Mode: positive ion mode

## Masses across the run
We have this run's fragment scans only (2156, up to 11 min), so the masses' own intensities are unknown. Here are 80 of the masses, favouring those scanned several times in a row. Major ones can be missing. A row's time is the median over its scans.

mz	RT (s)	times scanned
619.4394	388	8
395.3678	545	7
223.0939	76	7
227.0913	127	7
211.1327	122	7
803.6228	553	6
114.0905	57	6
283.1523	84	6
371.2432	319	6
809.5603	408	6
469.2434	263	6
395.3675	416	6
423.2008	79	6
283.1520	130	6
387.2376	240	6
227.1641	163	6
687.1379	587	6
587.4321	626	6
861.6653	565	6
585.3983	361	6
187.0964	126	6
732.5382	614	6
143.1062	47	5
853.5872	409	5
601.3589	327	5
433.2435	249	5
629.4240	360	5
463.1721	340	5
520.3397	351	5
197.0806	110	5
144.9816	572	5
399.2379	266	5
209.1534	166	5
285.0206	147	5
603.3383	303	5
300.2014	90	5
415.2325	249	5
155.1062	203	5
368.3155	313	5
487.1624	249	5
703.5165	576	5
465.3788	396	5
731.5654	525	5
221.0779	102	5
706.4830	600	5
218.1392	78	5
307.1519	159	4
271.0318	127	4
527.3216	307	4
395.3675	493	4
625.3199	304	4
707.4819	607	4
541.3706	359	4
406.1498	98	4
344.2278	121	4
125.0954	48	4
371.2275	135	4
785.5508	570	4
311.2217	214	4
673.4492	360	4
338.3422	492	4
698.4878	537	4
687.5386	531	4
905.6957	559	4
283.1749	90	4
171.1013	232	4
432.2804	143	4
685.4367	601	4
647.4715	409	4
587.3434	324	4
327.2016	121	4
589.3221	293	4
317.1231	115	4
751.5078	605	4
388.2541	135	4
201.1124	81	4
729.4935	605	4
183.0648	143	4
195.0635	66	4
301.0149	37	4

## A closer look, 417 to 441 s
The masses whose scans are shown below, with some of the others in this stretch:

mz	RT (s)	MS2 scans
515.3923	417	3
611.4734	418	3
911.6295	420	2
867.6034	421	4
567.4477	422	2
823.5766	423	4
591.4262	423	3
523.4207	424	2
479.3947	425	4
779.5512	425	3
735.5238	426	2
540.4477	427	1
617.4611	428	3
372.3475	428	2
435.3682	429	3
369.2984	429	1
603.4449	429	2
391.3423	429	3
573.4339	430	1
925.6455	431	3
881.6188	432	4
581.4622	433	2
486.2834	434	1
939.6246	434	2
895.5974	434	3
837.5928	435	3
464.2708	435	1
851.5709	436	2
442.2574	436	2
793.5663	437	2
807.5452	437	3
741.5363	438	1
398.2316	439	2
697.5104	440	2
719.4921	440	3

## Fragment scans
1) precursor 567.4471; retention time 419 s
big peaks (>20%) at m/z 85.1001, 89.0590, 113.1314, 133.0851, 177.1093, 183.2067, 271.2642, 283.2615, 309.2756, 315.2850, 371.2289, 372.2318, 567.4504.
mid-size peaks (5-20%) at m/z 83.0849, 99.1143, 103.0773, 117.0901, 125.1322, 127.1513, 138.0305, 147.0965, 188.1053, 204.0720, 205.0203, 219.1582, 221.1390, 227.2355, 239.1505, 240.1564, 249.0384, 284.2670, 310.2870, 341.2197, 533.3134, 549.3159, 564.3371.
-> C30H63O9+; most likely C30H62O9 as [M+H]+. No structure assigned.

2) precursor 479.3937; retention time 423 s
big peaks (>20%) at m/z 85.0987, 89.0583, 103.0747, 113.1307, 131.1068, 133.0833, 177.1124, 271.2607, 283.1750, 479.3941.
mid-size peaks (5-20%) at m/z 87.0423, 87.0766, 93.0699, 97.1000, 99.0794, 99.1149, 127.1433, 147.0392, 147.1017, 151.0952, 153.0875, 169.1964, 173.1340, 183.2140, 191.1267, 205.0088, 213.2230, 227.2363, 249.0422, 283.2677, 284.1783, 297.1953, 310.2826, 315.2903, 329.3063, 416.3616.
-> Tentative composition C26H55O7+. A better scan would help confirm this.

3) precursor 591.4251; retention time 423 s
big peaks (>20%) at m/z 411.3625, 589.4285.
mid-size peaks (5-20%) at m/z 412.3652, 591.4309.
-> C35H59O7+; most likely C35H58O7 as [M+H]+. No structure assigned. Much of the strong signal is not assigned to this ion.

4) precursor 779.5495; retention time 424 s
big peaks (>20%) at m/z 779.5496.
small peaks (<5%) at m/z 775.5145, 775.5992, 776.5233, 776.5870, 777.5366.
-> Tentative composition C39H80NaO13+. Another ion of the same compound would help confirm this.

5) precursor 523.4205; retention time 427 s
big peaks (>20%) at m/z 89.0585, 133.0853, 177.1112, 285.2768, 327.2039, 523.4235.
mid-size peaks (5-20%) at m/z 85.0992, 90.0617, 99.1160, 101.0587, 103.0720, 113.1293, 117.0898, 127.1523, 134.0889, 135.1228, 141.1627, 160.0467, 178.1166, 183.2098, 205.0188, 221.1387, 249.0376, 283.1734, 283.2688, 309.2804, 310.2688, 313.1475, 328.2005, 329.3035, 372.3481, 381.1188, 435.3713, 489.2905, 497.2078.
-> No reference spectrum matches. No formula scored well. By mass alone: 141.1627 C10H21+, 99.1160 C7H15+.

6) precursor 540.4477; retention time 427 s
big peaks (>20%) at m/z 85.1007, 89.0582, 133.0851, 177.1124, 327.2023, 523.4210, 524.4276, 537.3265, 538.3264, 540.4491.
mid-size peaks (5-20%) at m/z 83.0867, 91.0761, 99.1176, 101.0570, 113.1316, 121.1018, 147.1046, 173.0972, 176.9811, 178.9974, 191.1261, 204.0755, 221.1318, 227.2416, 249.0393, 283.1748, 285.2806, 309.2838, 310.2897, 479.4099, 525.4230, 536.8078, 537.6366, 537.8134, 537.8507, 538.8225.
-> Tentative composition C28H62NO8+. A better scan would help confirm this.

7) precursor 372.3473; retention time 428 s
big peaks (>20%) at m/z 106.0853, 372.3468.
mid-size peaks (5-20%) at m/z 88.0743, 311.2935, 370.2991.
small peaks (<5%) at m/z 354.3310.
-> [M+H]+ of C22H45NO3; a weak lead is N,N-bis(2-hydroxyethyl)octadecanamide, CCCCCCCCCCCCCCCCCC(=O)N(CCO)CCO or something close to it. Estimated probability 0.62. Likely class: Fatty Acyls. A better scan would help confirm this.
Assigned peaks: 106.0853 = C4H12NO2+ | 311.2935 = C20H39O2+ | 372.3468 = C22H46NO3+ precursor

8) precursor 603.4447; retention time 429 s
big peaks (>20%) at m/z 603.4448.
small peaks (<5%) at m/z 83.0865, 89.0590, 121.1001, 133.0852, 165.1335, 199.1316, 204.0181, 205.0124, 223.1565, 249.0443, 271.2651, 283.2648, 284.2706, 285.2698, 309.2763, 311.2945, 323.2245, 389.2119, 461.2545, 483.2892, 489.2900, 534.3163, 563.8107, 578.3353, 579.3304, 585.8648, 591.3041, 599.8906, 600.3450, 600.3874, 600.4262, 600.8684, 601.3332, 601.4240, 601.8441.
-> Tentative composition C31H64NaO9+. Another ion of the same compound would help confirm this.

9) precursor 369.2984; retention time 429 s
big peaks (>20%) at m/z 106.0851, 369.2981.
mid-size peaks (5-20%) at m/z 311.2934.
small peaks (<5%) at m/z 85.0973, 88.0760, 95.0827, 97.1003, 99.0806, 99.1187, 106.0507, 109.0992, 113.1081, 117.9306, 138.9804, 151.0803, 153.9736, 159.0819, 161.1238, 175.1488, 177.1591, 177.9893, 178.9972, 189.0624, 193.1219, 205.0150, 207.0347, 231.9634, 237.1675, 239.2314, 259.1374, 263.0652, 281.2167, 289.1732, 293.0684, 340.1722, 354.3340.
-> Tentative composition C20H42NaO4+. Another ion of the same compound would help confirm this.

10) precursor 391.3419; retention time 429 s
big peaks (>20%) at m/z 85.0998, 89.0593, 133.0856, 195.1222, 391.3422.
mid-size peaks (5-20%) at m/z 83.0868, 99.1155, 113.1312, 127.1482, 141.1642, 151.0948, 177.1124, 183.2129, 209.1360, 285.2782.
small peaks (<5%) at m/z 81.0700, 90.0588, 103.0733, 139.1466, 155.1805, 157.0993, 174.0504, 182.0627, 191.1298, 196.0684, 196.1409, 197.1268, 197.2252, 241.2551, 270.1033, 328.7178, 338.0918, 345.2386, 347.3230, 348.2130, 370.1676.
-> C22H47O5+; most likely C22H46O5 as [M+H]+. No structure assigned. A better scan would help confirm this. Estimated probability 0.76.
Candidates for C22H46O5 [M+H]+, with the chance of each: 2-[2-[2-(2-tetradecoxyethoxy)ethoxy]ethoxy]ethanol, CCCCCCCCCCCCCCOCCOCCOCCOCCO 0.30 | 1-[2-[2-[2-(2-hexoxyethoxy)ethoxy]ethoxy]ethoxy]octane, CCCCCCCCOCCOCCOCCOCCOCCCCCC 0.06 | 2-[2-[2-(2-tetradecan-6-yloxyethoxy)ethoxy]ethoxy]ethanol, CCCCCCCCC(CCCCC)OCCOCCOCCOCCO 0.05 | 1-[2-[2-[2-(2-heptoxyethoxy)ethoxy]ethoxy]ethoxy]heptane, CCCCCCCOCCOCCOCCOCCOCCCCCCC 0.04 | 3-[2-[2-(2-tridecoxyethoxy)ethoxy]ethoxy]propan-1-ol, CCCCCCCCCCCCCOCCOCCOCCOCCCO 0.04 | not listed 0.51
Assigned peaks: 81.0700 = C6H9+ | 113.1312 = C8H17+ | 127.1482 = C9H19+ | 141.1642 = C10H21+ | 195.1222 = C8H19O5+ | 197.2252 = C14H29+ | 285.2782 = C18H37O2+ | 391.3422 = C22H47O5+ precursor

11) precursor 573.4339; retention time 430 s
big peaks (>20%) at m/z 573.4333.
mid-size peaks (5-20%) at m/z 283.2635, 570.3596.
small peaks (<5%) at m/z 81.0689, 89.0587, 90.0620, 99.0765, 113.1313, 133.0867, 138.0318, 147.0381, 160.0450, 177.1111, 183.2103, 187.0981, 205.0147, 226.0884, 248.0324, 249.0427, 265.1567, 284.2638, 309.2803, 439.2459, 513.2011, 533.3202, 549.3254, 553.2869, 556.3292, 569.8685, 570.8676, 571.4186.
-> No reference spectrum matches. No formula scored well. By mass alone: 89.0587 C4H9O2+, 81.0689 C6H9+. Often a marker: 89.0587 (polyethylene glycol unit); isomers are possible.

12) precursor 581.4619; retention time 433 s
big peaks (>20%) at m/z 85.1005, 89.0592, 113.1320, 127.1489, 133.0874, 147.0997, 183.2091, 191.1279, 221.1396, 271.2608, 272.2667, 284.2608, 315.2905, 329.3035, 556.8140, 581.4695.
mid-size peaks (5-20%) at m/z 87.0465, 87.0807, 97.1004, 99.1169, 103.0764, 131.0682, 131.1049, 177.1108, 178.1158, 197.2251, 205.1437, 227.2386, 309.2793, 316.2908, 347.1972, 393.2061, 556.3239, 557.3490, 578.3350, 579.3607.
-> Tentative composition C31H65O9+. A better scan would help confirm this.

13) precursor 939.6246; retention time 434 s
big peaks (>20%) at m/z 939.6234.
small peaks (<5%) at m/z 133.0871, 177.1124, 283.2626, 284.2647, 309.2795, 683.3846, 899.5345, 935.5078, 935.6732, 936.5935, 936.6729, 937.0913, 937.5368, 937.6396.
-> Tentative composition C46H92NaO17+. A better scan would help confirm this.

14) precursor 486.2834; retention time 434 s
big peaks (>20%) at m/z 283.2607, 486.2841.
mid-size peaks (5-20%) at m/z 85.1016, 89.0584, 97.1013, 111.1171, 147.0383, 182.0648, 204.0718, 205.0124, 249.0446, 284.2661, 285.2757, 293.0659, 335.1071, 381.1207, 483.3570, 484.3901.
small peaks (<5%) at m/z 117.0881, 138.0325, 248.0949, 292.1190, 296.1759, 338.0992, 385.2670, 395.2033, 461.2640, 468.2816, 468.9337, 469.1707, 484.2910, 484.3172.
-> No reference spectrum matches. No formula scored well. By mass alone: 111.1171 C8H15+, 97.1013 C7H13+, 85.1016 C6H13+.

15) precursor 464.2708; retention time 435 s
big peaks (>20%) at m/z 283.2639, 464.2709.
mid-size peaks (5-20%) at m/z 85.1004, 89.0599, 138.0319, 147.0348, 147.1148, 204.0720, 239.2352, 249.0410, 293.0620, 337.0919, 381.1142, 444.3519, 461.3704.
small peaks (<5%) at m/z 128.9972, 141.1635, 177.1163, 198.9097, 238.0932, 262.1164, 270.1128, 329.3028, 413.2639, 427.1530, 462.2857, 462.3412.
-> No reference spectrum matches. No formula scored well. By mass alone: 141.1635 C10H21+, 89.0599 C4H9O2+, 85.1004 C6H13+. Often a marker: 89.0599 (polyethylene glycol unit); isomers are possible.

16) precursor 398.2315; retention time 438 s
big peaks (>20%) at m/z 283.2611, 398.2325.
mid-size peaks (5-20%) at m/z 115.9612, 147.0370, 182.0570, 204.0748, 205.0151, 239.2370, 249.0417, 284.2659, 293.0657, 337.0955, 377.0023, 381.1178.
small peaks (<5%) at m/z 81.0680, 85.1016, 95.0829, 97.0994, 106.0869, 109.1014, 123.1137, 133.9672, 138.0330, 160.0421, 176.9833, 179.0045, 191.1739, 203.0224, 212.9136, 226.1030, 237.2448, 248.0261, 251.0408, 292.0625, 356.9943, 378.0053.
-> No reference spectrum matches. No formula scored well. By mass alone: 109.1014 C8H13+, 85.1016 C6H13+.

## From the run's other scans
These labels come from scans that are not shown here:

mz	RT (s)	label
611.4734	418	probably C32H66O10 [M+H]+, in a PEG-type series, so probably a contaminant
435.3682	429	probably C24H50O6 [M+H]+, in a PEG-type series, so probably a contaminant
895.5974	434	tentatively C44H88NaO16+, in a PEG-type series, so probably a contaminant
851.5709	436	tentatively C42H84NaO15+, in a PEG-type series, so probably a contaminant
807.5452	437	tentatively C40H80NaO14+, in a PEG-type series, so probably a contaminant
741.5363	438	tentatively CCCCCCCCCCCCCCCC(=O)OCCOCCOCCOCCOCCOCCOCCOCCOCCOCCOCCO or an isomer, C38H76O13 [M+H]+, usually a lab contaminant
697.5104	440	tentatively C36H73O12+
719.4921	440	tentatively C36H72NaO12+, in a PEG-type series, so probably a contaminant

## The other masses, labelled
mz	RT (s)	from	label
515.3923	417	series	likely an ethoxylated polymer, one of a series 44.026 Da apart in neutral mass
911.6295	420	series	likely an ethoxylated polymer, one of a series 44.026 Da apart in neutral mass
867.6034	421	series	likely an ethoxylated polymer, one of a series 44.026 Da apart in neutral mass
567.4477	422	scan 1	probably C30H62O9 [M+H]+, in a PEG-type series, so probably a contaminant
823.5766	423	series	likely an ethoxylated polymer, one of a series 44.026 Da apart in neutral mass
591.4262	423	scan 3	probably C35H58O7 [M+H]+ (the spectrum may be mixed)
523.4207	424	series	likely an ethoxylated polymer, one of a series 44.026 Da apart in neutral mass
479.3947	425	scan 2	tentatively C26H55O7+, in a PEG-type series, so probably a contaminant
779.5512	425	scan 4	tentatively C39H80NaO13+, in a PEG-type series, so probably a contaminant
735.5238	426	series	likely an ethoxylated polymer, one of a series 44.026 Da apart in neutral mass
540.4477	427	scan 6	tentatively C28H62NO8+
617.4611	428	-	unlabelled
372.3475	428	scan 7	tentatively N,N-bis(2-hydroxyethyl)octadecanamide or an isomer, C22H45NO3 [M+H]+, usually a lab contaminant
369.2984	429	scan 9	tentatively C20H42NaO4+
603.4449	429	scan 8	tentatively C31H64NaO9+, in a PEG-type series, so probably a contaminant
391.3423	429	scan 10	probably C22H46O5 [M+H]+, in a PEG-type series, so probably a contaminant
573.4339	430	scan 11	unlabelled
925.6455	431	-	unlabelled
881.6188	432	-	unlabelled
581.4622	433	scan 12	tentatively C31H65O9+
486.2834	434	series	likely an ethoxylated polymer, one of a series 44.026 Da apart in neutral mass
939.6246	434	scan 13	tentatively C46H92NaO17+, in a PEG-type series, so probably a contaminant
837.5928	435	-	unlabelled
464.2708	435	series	likely an ethoxylated polymer, one of a series 44.026 Da apart in neutral mass
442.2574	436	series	likely an ethoxylated polymer, one of a series 44.026 Da apart in neutral mass
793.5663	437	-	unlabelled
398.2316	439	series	likely an ethoxylated polymer, one of a series 44.026 Da apart in neutral mass